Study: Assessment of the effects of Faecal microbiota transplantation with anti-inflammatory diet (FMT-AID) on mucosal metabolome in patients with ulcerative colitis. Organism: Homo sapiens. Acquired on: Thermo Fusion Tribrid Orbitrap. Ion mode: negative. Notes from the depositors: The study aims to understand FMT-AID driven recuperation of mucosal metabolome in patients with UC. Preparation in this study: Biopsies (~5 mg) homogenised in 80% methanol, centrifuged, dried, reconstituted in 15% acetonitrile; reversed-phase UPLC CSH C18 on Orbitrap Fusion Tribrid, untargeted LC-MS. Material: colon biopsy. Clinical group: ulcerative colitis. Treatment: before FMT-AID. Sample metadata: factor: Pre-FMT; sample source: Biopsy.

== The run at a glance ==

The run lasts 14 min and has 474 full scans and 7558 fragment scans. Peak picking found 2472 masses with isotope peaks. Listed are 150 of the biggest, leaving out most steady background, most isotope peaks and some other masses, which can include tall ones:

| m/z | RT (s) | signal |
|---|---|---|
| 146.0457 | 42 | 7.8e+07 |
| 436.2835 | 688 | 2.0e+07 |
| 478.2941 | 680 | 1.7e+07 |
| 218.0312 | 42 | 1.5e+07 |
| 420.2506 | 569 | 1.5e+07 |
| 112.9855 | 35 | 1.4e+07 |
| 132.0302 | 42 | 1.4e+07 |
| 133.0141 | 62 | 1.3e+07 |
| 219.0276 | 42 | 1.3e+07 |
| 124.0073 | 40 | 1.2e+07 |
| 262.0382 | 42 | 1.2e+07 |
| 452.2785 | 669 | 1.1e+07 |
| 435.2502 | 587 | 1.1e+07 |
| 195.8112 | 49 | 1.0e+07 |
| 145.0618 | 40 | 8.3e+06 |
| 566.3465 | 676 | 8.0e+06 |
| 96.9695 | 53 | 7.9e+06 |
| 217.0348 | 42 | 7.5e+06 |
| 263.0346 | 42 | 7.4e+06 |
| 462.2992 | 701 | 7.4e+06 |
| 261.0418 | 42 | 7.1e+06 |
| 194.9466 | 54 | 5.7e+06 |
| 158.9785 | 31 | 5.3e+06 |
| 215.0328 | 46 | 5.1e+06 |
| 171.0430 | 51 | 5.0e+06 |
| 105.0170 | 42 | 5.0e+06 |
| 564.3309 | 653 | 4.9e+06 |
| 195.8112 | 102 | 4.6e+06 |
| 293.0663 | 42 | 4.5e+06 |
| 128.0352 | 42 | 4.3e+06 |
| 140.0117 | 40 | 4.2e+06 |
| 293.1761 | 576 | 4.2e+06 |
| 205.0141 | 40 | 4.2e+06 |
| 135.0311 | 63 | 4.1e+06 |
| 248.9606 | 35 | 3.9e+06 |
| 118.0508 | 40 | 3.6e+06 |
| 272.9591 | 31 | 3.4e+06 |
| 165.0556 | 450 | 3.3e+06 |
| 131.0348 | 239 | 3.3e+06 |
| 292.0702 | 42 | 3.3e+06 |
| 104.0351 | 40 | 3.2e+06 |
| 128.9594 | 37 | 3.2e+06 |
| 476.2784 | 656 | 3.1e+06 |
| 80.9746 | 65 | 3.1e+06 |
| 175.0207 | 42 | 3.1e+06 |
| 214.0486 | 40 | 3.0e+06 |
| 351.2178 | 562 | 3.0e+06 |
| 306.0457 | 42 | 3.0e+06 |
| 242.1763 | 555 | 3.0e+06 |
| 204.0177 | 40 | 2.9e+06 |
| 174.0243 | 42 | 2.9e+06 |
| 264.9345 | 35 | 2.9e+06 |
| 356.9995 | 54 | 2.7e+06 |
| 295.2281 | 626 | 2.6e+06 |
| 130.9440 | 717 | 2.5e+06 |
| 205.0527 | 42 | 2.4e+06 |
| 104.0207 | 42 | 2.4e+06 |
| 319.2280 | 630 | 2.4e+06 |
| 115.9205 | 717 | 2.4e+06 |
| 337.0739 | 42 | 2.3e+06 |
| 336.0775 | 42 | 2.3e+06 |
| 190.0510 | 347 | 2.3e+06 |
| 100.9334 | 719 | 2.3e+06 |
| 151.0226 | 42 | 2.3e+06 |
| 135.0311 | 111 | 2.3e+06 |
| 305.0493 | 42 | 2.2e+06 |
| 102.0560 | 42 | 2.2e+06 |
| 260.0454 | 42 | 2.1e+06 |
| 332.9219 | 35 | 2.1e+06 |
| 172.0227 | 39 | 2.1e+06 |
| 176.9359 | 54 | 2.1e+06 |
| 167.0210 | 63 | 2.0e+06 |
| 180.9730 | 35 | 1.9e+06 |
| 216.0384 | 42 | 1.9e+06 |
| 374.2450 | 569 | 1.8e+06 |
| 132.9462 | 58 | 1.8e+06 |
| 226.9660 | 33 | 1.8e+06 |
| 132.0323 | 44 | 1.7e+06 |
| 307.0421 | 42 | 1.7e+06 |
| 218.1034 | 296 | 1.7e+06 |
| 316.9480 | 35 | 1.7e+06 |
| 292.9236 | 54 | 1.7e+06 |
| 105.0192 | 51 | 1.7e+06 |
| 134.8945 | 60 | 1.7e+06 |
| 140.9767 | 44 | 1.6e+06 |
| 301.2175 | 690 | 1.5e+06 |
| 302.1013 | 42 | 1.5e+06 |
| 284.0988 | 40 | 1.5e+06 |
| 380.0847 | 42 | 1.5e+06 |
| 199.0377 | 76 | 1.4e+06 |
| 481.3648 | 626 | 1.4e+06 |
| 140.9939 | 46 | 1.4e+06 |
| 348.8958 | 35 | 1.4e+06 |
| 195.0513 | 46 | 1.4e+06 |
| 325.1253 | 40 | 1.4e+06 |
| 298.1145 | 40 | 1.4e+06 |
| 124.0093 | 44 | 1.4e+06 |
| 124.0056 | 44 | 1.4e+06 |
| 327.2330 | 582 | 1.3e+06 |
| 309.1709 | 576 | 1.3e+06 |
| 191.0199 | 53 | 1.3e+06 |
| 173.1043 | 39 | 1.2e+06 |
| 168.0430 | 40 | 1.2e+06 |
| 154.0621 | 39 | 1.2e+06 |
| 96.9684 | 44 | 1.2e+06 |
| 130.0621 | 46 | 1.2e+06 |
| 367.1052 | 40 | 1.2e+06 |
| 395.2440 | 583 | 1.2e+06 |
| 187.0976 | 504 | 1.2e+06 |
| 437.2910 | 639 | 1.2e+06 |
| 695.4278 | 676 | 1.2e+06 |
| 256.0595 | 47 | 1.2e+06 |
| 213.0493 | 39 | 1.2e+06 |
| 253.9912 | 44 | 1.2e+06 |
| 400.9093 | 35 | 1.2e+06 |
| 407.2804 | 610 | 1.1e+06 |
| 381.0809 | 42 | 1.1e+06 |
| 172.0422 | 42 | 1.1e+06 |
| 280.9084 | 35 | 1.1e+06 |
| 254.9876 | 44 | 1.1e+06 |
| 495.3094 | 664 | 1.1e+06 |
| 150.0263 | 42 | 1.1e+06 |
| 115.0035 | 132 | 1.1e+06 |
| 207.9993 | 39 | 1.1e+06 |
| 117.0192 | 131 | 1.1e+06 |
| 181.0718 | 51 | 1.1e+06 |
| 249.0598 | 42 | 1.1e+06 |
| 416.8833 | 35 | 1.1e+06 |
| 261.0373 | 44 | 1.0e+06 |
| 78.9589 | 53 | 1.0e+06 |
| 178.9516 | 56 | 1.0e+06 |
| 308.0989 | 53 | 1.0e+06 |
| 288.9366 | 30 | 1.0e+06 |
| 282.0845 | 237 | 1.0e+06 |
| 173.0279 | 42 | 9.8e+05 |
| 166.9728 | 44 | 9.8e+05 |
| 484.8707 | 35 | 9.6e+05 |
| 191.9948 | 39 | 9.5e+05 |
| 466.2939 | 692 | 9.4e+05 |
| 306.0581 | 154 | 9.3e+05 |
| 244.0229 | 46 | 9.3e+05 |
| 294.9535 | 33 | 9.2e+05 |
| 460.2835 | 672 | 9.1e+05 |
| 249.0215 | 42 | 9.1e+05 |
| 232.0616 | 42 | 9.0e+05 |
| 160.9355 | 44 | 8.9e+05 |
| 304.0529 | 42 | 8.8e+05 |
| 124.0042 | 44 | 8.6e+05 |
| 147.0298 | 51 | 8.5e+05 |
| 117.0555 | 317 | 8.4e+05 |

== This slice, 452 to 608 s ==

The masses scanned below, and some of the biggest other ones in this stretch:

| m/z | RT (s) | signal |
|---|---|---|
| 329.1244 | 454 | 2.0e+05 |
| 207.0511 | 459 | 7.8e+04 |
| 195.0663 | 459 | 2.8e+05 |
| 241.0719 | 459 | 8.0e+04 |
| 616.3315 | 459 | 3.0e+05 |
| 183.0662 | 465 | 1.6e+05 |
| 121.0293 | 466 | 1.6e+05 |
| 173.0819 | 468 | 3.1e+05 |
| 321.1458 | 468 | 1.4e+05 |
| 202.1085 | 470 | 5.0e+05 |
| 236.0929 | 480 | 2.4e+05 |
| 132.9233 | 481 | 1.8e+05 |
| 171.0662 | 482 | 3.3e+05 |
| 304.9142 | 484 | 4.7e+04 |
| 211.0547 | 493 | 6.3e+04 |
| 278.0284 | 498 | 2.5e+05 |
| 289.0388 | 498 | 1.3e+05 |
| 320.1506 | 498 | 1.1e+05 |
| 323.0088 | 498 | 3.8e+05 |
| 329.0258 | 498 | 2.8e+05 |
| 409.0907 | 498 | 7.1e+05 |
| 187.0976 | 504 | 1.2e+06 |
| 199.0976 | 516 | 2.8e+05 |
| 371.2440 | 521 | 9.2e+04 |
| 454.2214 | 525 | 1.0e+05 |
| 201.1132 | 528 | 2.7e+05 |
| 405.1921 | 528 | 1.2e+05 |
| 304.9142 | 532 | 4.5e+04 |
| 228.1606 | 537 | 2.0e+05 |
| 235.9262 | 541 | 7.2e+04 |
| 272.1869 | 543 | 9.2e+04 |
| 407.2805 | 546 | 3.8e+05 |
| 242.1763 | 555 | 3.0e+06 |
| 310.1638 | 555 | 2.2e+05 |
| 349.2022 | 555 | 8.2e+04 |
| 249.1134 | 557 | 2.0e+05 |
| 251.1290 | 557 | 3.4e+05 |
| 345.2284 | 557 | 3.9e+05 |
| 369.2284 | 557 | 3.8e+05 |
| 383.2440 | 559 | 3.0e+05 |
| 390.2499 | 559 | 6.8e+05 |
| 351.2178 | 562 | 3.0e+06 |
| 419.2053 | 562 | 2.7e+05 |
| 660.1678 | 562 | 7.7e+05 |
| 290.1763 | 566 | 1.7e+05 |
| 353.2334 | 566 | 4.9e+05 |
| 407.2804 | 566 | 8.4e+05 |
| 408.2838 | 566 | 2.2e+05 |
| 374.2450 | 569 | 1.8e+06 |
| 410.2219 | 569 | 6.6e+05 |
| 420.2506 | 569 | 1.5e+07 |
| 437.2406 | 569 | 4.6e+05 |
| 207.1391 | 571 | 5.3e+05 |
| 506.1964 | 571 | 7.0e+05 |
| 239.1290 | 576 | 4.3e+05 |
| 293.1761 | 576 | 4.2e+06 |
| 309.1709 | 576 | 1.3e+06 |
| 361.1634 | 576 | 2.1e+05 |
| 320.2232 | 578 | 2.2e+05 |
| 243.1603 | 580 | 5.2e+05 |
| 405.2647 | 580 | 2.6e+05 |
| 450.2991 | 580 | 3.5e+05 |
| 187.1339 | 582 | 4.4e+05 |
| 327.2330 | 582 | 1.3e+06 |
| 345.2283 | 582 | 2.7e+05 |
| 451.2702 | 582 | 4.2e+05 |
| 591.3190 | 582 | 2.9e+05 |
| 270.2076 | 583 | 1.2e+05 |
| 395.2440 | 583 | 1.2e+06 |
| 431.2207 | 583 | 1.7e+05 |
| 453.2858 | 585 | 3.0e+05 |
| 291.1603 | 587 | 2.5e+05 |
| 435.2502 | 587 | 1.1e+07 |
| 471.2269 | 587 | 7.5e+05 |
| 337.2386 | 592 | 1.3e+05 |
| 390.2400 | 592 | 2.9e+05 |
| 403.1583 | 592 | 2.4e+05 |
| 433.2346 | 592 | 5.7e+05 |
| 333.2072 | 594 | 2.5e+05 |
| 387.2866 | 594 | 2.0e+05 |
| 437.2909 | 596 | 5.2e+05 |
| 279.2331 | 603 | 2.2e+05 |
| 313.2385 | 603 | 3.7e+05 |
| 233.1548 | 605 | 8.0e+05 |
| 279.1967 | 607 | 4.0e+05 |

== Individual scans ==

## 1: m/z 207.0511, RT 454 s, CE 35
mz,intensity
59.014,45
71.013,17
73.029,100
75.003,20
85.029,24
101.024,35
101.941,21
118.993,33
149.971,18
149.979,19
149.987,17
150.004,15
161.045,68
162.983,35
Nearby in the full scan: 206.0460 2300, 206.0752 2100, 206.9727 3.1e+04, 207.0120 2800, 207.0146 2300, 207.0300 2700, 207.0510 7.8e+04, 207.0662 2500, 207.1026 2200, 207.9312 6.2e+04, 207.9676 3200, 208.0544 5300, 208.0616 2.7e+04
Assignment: Ion formula C7H11O7-; adduct and structure open.
Peaks:
161.045 C6H9O5- (CH2O2 lost)
101.024 C4H5O3-
85.029 C4H5O2-
73.029 C3H5O2-
71.013 C3H3O2-
59.014 C2H3O2-

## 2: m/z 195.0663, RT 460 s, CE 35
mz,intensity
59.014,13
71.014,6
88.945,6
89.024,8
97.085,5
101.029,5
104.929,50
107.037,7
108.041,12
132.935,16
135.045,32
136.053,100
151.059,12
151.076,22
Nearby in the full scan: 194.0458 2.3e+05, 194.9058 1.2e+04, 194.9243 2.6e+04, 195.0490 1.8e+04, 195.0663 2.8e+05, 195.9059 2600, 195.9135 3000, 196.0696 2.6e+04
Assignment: Ion formula C10H11O4-; adduct and structure open.
Peaks:
151.076 C9H11O2- (CO2 lost)
136.053 C8H8O2-•
135.045 C8H7O2- (C2H4O2 lost)
89.024 C3H5O3-
71.014 C3H3O2-
59.014 C2H3O2-

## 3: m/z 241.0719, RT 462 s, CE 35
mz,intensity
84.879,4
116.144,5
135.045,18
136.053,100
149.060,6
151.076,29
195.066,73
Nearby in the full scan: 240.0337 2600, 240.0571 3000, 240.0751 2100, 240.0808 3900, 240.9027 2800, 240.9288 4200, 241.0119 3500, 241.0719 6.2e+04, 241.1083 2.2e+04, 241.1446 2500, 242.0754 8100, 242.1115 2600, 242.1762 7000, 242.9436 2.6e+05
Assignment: Ion formula C11H13O6-; adduct and structure open.
Peaks:
195.066 C10H11O4- (CH2O2 lost)
151.076 C9H11O2- (C2H2O4 lost)
149.060 C9H9O2- (C2H4O4 lost)
136.053 C8H8O2-•
135.045 C8H7O2-

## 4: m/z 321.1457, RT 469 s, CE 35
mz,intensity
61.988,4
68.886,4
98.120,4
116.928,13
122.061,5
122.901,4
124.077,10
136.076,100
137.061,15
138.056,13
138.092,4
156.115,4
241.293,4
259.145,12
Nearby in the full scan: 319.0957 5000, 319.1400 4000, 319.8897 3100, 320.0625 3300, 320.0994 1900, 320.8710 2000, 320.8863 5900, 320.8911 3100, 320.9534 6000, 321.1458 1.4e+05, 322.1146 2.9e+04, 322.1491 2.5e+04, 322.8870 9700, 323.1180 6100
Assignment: Likely formula C16H22N2O5 ([M-H]-, ion C16H21N2O5-).
Peaks:
259.145 C15H19N2O2- (CH2O3 lost)
138.092 C8H12NO-
138.056 C7H8NO2-
137.061 C8H9O2-
136.076 C8H10NO-
124.077 C7H10NO-
122.061 C7H8NO-

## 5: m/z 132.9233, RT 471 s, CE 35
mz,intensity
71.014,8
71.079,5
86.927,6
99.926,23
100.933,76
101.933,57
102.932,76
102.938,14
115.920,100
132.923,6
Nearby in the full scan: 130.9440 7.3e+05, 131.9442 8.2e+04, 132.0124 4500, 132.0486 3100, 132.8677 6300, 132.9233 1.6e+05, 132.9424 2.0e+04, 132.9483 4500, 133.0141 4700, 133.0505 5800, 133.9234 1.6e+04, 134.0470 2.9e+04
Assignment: Reads as inorganic or metal-containing ion.

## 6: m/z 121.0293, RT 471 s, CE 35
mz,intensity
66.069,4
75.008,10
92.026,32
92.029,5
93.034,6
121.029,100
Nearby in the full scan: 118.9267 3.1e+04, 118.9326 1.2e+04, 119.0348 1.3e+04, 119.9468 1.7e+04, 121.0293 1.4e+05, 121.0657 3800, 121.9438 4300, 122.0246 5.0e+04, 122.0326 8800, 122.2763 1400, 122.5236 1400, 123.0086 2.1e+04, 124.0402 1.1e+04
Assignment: [M-H]- of C7H6O2; a weak lead is 4-hydroxybenzaldehyde, O=Cc1ccc(O)cc1 or something close to it. Class: Organooxygen compounds.
Structure candidates for C7H6O2 [M-H]-, most likely first:
4-hydroxybenzaldehyde, O=Cc1ccc(O)cc1: 0.49
3-Hydroxybenzaldehyde, O=Cc1cccc(O)c1: 0.18
3-(hydroxymethylidene)cyclopenta-1,4-diene-1-carbaldehyde, O=CC1=CC(=CO)C=C1: 0.04
none of these: 0.29
Peaks:
121.029 precursor
93.034 C6H5O- (CO lost)
92.026 C6H4O-•

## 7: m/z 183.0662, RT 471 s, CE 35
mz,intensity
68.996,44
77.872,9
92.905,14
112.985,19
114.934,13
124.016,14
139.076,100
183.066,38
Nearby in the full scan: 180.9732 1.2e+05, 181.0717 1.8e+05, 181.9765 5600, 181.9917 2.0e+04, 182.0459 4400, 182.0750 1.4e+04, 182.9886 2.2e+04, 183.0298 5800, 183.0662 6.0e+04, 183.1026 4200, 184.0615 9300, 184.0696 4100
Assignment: Likely formula C9H12O4 ([M-H]-, ion C9H11O4-).
Structure candidates for C9H12O4 [M-H]-, most likely first:
bicyclo[2.2.1]heptane-2,3-dicarboxylic acid, O=C(O)C1C2CCC(C2)C1C(=O)O: 0.15
none of these: 0.85
Peaks:
183.066 precursor
139.076 C8H11O2- (CO2 lost)
124.016 C6H4O3-•

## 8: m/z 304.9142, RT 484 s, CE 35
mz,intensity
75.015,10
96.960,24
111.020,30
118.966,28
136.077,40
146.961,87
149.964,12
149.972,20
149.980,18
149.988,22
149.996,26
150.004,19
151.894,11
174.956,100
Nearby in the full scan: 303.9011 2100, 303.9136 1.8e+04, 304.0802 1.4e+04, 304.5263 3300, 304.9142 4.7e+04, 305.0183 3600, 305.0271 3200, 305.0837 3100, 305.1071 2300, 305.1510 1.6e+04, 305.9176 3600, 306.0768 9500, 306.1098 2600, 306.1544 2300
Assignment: Reads as inorganic or metal-containing ion.

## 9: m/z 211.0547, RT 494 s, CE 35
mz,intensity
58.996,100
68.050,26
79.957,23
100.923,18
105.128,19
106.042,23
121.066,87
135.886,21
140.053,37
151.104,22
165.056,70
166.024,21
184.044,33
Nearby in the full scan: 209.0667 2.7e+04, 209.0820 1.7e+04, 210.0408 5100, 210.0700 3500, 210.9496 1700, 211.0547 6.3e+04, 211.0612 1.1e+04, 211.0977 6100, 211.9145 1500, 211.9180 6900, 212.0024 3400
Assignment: Likely formula C9H12N2O2S ([M-H]-, ion C9H11N2O2S-). Class: Carboxylic acids and derivatives.
Peaks:
184.044 C8H10NO2S- (HCN lost)
140.053 C7H10NS- (C2HNO2 lost)
121.066 C8H9O- (CH2N2OS lost)
106.042 C7H6O-•
68.050 C4H6N-
58.996 C2H3S-

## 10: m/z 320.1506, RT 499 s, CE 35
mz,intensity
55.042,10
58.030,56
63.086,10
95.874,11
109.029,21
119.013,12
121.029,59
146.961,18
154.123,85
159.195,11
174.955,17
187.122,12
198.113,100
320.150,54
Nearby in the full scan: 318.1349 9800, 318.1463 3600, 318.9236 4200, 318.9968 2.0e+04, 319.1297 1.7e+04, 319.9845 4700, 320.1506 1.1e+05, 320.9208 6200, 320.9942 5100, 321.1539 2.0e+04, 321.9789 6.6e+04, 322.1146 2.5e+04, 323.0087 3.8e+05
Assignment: Ion formula probably C17H22NO5-.
Peaks:
320.150 precursor
198.113 C10H16NO3-
154.123 C9H16NO-
121.029 C7H5O2-
109.029 C6H5O2-
58.030 C2H4NO-

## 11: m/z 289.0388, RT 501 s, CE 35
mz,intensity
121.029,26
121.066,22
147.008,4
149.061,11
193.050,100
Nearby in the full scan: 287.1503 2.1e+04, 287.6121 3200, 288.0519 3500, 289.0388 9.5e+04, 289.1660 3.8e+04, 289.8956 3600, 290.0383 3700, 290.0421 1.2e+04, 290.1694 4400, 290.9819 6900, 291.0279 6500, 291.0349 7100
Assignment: Formula only (level 4): ion C11H13O7S-; adduct uncertain.
Peaks:
193.050 C10H9O4- (CH4O3S lost)
149.061 C9H9O2-
121.066 C8H9O-
121.029 C7H5O2-

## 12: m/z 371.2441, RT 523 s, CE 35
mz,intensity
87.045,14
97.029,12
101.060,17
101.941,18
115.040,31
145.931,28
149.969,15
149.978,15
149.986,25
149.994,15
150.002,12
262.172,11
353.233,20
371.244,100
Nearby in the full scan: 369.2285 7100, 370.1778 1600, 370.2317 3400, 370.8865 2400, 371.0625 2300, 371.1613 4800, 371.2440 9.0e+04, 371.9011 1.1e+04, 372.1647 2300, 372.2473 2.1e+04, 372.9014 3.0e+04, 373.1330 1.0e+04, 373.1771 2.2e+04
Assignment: Ion formula probably C20H35O6-.

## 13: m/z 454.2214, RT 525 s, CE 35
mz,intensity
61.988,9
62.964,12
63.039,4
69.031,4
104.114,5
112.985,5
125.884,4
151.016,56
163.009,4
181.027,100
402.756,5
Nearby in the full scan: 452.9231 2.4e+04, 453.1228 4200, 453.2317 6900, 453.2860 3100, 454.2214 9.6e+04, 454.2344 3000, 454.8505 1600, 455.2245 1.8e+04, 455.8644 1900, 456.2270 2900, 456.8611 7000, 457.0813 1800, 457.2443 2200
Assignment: Level 4: C19H38NO9P | [M-H]-.
Peaks:
181.027 C5H10O5P-
151.016 C4H8O4P-

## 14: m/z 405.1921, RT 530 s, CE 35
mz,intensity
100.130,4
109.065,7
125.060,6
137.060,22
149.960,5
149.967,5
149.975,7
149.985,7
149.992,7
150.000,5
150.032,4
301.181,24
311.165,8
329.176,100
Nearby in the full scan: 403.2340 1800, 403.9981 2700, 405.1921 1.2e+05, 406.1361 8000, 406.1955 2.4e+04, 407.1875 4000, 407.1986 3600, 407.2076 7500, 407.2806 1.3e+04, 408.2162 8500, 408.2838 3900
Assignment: Ion formula C22H29O7-; adduct and structure open.
Structure candidates for C21H28O5 [M+HCOO]-, most likely first:
Cortisone, CC12CCC(=O)C=C1CCC1C2C(=O)CC2(C)C1CCC2(O)C(=O)CO: 0.39
CC12C(=O)CC(=O)C=C1CCC1C2CCC2(C)C1CCC2(O)C(=O)CO: 0.19
CC12C(=O)C=CCC1CCC1C2C(=O)CC2(C)C1CCC2(O)C(=O)CO: 0.07
none of these: 0.35
Peaks:
329.176 C20H25O4- (C2H4O3 lost)
311.165 C20H23O3- (C2H6O4 lost)
301.181 C19H25O3-
137.060 C8H9O2-
125.060 C7H9O2-
109.065 C7H9O-

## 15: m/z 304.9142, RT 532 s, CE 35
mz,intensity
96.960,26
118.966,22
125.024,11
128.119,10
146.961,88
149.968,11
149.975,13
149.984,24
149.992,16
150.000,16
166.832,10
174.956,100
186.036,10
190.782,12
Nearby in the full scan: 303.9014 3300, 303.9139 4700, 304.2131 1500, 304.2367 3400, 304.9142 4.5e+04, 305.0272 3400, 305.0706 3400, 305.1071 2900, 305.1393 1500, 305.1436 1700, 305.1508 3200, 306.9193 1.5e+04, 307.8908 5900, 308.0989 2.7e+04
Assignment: Reads as inorganic or metal-containing ion.

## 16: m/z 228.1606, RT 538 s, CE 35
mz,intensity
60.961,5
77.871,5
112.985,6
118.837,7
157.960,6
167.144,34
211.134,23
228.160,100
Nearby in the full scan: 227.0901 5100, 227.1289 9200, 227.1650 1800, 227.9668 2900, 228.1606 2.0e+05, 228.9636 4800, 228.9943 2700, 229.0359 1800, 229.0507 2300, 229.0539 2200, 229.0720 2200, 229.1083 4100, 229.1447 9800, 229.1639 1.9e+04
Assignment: Ion formula C12H22NO3-; adduct and structure open.
Peaks:
228.160 precursor
211.134 C12H19O3- (NH3 lost)
167.144 C11H19O- (CH3NO2 lost)

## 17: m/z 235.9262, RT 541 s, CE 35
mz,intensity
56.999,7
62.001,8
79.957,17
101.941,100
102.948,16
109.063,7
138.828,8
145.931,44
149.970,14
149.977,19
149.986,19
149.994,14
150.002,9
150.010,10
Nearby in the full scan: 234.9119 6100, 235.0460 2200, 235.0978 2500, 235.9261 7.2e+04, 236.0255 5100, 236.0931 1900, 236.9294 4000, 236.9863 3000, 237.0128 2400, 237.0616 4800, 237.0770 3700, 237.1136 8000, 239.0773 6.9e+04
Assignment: Reads as inorganic or metal-containing ion.

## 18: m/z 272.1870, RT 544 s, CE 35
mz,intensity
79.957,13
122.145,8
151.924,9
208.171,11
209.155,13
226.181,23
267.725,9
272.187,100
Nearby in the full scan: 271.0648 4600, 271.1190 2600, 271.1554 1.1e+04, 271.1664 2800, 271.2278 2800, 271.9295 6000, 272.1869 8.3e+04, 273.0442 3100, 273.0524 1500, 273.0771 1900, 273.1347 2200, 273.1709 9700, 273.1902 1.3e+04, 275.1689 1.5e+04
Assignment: Ion formula C14H26NO4-; adduct and structure open.
Peaks:
272.187 precursor
226.181 C13H24NO2- (CH2O2 lost)
209.155 C13H21O2- (CH5NO2 lost)
208.171 C13H22NO- (CH2O2 + H2O lost)

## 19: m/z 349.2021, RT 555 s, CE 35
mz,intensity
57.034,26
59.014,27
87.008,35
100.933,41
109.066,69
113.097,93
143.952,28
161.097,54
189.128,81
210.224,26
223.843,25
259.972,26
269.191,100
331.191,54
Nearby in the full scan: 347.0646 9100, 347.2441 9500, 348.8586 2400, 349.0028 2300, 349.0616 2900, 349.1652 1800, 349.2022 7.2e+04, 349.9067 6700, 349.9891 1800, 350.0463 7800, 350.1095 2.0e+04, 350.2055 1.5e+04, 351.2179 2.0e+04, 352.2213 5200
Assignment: Ion formula C20H29O5-; adduct and structure open.
Structure candidates for C20H30O5 [M-H]-, most likely first:
19-hydroxy-PGA2, CC(O)CCCC(O)C=CC1C=CC(=O)C1CC=CCCCC(=O)O: 0.16
CCCCCC(O)C=CC1C(CC=CCCCC(=O)O)C(=O)C2OC21: 0.04
none of these: 0.80
Peaks:
331.191 C20H27O4- (H2O lost)
269.191 C19H25O- (CH4O4 lost)
189.128 C13H17O-
161.097 C11H13O-
113.097 C7H13O-
109.066 C7H9O-
87.008 C3H3O3-
59.014 C2H3O2-
57.034 C3H5O-

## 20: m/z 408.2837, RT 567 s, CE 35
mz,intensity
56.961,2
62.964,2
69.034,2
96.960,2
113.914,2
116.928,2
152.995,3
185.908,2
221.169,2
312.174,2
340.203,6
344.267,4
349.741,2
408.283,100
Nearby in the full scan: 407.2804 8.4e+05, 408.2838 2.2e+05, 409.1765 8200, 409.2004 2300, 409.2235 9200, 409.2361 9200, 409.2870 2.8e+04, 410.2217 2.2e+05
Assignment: Ion formula probably C24H39O5-. What was isolated is the M+1 isotope of that ion.

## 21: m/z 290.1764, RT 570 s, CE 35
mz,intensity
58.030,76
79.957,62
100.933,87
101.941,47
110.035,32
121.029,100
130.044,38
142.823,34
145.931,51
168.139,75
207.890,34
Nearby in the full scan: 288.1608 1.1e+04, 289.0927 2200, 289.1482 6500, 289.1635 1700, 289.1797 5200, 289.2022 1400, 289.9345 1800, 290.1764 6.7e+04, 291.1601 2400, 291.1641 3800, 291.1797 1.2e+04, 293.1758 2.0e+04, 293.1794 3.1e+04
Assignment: Ion formula C17H24NO3-; adduct and structure open. Some main peaks are unassigned, so the spectrum may be mixed.

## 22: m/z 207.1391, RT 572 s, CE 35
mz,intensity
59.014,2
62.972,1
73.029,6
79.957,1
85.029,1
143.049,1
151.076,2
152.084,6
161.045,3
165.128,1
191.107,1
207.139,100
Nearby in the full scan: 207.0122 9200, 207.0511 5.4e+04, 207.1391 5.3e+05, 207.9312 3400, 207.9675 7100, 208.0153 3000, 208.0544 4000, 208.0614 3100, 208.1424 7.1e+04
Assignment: Likely formula C13H20O2 ([M-H]-, ion C13H19O2-).
Peaks:
207.139 precursor
191.107 C12H15O2- (CH4 lost)
165.128 C11H17O- (C2H2O lost)
152.084 C9H12O2-•
151.076 C9H11O2- (C4H8 lost)
85.029 C4H5O2-
73.029 C3H5O2-
59.014 C2H3O2-

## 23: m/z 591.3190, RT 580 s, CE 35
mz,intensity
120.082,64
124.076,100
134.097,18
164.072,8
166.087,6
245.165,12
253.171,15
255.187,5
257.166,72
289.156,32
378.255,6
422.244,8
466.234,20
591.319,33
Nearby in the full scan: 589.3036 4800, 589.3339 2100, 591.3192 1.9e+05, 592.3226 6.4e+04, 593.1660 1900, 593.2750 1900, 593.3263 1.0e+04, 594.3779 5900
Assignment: Likely formula C33H44N4O6 ([M-H]-, ion C33H43N4O6-). Class: Tetrapyrroles and derivatives.
Structure candidates for C33H44N4O6 [M-H]-, most likely first:
Urobilinogen, CCC1=C(C)C(Cc2[nH]c(Cc3[nH]c(CC4NC(=O)C(C)=C4CC)c(C)c3CCC(=O)O)c(CCC(=O)O)c2C)NC1=O: 0.43
CCC1=C(C)C(Cc2[nH]c(Cc3[nH]c(CC4NC(=O)C(CC)=C4C)c(C)c3CCC(=O)O)c(CCC(=O)O)c2C)NC1=O: 0.06
none of these: 0.51
Peaks:
591.319 precursor
466.234 C26H32N3O5-
422.244 C25H32N3O3-
289.156 C16H21N2O3-
257.166 C16H21N2O-
253.171 C17H21N2-
245.165 C15H21N2O-
166.087 C9H12NO2-
164.072 C9H10NO2-
134.097 C9H12N-
124.076 C7H10NO-
120.082 C8H10N-

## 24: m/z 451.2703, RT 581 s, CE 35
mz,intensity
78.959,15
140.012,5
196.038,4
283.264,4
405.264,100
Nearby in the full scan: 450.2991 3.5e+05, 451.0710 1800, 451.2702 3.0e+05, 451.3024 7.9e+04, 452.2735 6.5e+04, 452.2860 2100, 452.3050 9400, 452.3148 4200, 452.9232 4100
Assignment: Ion formula C25H39O7-; adduct and structure open. Class: Steroids and steroid derivatives.
Peaks:
405.264 C24H37O5- (CH2O2 lost)

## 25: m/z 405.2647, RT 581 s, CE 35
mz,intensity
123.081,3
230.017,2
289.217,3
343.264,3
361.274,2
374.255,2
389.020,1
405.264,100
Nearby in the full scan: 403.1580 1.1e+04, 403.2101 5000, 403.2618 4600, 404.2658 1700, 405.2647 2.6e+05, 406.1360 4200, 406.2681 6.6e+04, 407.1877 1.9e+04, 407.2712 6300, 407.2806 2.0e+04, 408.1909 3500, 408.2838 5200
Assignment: Comes out with scan 24, whose fragments include this mass, so it may be a piece formed before the scan. Without that clue: [M-H]- of C24H38O5; a weak lead is 3-Dehydrocholic acid, CC(CCC(=O)O)C1CCC2C3C(O)CC4CC(=O)CCC4(C)C3CC(O)C12C or something close to it. Class: Steroids and steroid derivatives.
Peaks:
405.264 precursor
361.274 C23H37O3- (CO2 lost)
343.264 C23H35O2- (CH2O3 lost)
289.217 C19H29O2-
123.081 C8H11O-

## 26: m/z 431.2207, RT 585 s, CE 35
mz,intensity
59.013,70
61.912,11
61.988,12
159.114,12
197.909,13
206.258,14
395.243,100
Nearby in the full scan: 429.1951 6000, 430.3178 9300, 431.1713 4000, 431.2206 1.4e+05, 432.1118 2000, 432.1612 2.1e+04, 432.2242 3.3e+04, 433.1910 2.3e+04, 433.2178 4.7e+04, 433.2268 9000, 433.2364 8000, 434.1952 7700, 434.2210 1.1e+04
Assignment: Ion formula C22H36ClO6-; adduct and structure open.
Peaks:
395.243 C22H35O6- (HCl lost)
59.013 C2H3O2-

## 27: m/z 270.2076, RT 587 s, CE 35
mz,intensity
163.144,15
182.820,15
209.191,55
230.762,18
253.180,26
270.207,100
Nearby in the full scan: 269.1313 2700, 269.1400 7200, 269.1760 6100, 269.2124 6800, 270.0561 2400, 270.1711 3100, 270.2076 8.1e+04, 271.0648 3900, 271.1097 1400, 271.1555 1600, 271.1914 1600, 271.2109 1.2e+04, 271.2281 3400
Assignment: Ion formula C15H28NO3-; adduct and structure open.
Peaks:
270.207 precursor
253.180 C15H25O3- (NH3 lost)
209.191 C14H25O- (CH3NO2 lost)

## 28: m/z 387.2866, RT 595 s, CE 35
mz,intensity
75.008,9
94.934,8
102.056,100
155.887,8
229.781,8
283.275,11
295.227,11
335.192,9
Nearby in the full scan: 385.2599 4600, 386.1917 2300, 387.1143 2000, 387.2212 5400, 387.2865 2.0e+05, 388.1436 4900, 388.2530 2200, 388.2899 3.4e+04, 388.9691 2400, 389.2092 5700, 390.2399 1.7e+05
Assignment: Ion formula C20H39N2O5-; adduct and structure open.
Structure candidates for C19H38N2O3 [M+HCOO]-, most likely first:
Lauramidopropyl betaine, CCCCCCCCCCCC(=O)NCCC[N+](C)(C)CC(=O)[O-]: 0.18
none of these: 0.82
Peaks:
295.227 C18H31O3- (C2H8N2O2 lost)
283.275 C17H35N2O-
102.056 C4H8NO2-
75.008 C2H3O3-

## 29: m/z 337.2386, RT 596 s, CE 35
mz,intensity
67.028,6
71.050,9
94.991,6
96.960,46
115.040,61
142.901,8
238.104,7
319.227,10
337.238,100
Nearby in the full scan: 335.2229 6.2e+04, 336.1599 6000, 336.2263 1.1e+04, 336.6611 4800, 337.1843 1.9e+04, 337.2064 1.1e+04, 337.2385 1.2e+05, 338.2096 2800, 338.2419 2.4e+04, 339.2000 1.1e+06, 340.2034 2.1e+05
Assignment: Ion formula C20H33O4-; adduct and structure open.
Peaks:
337.238 precursor
319.227 C20H31O3- (H2O lost)
115.040 C5H7O3-
71.050 C4H7O-

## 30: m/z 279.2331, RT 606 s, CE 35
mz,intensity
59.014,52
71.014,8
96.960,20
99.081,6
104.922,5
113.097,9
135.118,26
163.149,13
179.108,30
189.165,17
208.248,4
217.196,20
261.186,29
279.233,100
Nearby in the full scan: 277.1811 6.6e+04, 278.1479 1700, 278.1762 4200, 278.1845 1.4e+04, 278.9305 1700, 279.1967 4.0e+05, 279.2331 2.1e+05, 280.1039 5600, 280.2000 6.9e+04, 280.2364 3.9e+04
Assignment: Likely formula C18H32O2 ([M-H]-, ion C18H31O2-). Class: Fatty Acyls.
Peaks:
279.233 precursor
217.196 C16H25- (C2H6O2 lost)
189.165 C14H21- (C4H10O2 lost)
179.108 C11H15O2-
163.149 C12H19-
135.118 C10H15-
113.097 C7H13O-
99.081 C6H11O-
71.014 C3H3O2-
59.014 C2H3O2-

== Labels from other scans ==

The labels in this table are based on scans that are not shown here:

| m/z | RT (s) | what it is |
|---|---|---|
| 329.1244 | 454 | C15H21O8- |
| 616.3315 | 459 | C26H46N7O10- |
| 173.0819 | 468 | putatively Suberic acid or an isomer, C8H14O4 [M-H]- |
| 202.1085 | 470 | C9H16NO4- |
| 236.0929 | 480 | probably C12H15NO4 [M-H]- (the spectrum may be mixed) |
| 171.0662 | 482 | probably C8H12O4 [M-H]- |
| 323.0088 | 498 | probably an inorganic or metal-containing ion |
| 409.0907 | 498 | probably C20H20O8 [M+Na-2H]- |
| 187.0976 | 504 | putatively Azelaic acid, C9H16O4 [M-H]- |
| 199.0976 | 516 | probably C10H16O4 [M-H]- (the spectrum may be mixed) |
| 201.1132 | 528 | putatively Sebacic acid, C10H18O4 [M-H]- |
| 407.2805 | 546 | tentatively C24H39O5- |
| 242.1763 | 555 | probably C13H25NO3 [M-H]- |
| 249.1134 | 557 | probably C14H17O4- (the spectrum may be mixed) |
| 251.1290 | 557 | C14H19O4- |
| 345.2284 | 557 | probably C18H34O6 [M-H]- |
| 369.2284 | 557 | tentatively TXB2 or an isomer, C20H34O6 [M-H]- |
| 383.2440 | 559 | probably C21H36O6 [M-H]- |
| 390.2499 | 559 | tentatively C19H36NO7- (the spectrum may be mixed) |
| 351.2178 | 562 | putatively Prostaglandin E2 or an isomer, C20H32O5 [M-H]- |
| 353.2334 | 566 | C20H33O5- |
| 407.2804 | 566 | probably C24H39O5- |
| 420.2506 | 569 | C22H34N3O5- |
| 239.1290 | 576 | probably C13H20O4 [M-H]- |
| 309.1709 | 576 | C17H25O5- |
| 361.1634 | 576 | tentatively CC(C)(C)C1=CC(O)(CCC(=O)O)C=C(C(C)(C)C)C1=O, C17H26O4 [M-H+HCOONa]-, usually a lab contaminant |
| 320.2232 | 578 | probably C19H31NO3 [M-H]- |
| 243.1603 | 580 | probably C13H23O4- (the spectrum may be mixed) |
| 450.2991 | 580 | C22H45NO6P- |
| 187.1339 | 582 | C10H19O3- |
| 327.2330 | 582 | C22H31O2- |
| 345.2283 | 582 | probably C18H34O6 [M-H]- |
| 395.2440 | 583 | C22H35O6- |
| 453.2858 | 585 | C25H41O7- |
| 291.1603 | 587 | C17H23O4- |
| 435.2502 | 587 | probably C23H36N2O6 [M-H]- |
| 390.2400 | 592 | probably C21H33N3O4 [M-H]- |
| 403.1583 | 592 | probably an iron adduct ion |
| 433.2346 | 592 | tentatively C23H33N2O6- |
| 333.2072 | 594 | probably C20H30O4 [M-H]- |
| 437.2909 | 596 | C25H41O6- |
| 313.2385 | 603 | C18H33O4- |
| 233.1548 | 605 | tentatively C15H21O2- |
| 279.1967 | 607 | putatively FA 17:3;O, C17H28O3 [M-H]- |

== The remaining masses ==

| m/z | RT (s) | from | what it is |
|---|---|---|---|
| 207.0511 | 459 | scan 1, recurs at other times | C7H11O7- (perhaps background, or a peak's tail) |
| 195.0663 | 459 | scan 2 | C10H11O4- |
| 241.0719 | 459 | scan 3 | C11H13O6- |
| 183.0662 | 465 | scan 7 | probably C9H12O4 [M-H]- |
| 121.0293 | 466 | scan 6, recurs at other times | tentatively 4-hydroxybenzaldehyde or an isomer, C7H6O2 [M-H]- (perhaps background, or a peak's tail) |
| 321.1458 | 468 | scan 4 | probably C16H22N2O5 [M-H]- |
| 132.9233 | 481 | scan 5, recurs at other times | probably an inorganic or metal-containing ion (perhaps background, or a peak's tail) |
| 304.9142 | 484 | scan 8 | probably an inorganic or metal-containing ion |
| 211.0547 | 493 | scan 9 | probably C9H12N2O2S [M-H]- |
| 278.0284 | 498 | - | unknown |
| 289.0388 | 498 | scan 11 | C11H13O7S- |
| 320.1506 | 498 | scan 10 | tentatively C17H22NO5- |
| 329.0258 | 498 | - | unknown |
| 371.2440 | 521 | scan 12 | tentatively C20H35O6- |
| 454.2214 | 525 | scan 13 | probably C19H38NO9P [M-H]- |
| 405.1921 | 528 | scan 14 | C22H29O7- |
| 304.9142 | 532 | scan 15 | probably an inorganic or metal-containing ion |
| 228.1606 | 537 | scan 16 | C12H22NO3- |
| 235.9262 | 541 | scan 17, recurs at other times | probably an inorganic or metal-containing ion (perhaps background, or a peak's tail) |
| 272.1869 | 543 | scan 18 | C14H26NO4- |
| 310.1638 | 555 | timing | probably [M-H+HCOONa]- of the molecule that gives 242.1763 (C13H25NO3) |
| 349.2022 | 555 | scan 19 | C20H29O5- |
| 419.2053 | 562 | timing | probably [M-H+HCOONa]- of the molecule that gives 351.2178 (putatively Prostaglandin E2 or an isomer) |
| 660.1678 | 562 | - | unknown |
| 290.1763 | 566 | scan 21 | probably C17H24NO3- (the spectrum may be mixed) |
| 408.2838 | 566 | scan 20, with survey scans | probably an isotope peak of 407.2804 |
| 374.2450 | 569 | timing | probably [M-H]- of the molecule that gives 420.2506 (C21H33N3O3) |
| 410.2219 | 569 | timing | probably [M+Cl]- of the molecule that gives 420.2506 (C21H33N3O3) |
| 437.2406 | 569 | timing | probably [M+NO3]- of the molecule that gives 420.2506 (C21H33N3O3) |
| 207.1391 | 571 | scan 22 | probably C13H20O2 [M-H]- |
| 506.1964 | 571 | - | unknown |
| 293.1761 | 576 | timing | probably [M-H]- of the molecule that gives 361.1634 (tentatively CC(C)(C)C1=CC(O)(CCC(=O)O)C=C(C(C)(C)C)C1=O), usually a lab contaminant |
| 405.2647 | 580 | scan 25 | tentatively 3-Dehydrocholic acid or an isomer, C24H38O5 [M-H]- |
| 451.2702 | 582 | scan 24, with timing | probably [M+HCOO]- of the molecule that gives 405.2647 (tentatively 3-Dehydrocholic acid or an isomer) |
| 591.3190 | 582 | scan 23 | probably C33H44N4O6 [M-H]- |
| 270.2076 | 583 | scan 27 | C15H28NO3- |
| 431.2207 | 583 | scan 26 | C22H36ClO6- |
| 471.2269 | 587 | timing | probably [M+Cl]- of the molecule that gives 435.2502 (C23H36N2O6) |
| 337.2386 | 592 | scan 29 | C20H33O4- |
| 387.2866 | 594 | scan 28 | C20H39N2O5- |
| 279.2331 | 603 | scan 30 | probably C18H32O2 [M-H]- |

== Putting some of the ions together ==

- At 555 s, 2 masses probably come from one molecule, C13H25NO3: 242.1763 [M-H]- and 310.1638 [M-H+HCOONa]-.
- At 562 s, 2 masses probably come from one molecule, putatively Prostaglandin E2 or an isomer (C20H32O5): 351.2178 [M-H]- and 419.2053 [M-H+HCOONa]-.
- At 569 s, 4 masses probably come from one molecule, C21H33N3O3: 420.2506 [M+HCOO]-, 374.2450 [M-H]-, 410.2219 [M+Cl]- and 437.2406 [M+NO3]-.
- At 576 s, 2 masses probably come from one molecule, tentatively CC(C)(C)C1=CC(O)(CCC(=O)O)C=C(C(C)(C)C)C1=O (C17H26O4), usually a lab contaminant: 361.1634 [M-H+HCOONa]- and 293.1761 [M-H]-.
- At 580 s, 2 masses probably come from one molecule, tentatively 3-Dehydrocholic acid or an isomer (C24H38O5): 405.2647 [M-H]- and 451.2702 [M+HCOO]-.
- At 587 s, 2 masses probably come from one molecule, C23H36N2O6: 435.2502 [M-H]- and 471.2269 [M+Cl]-.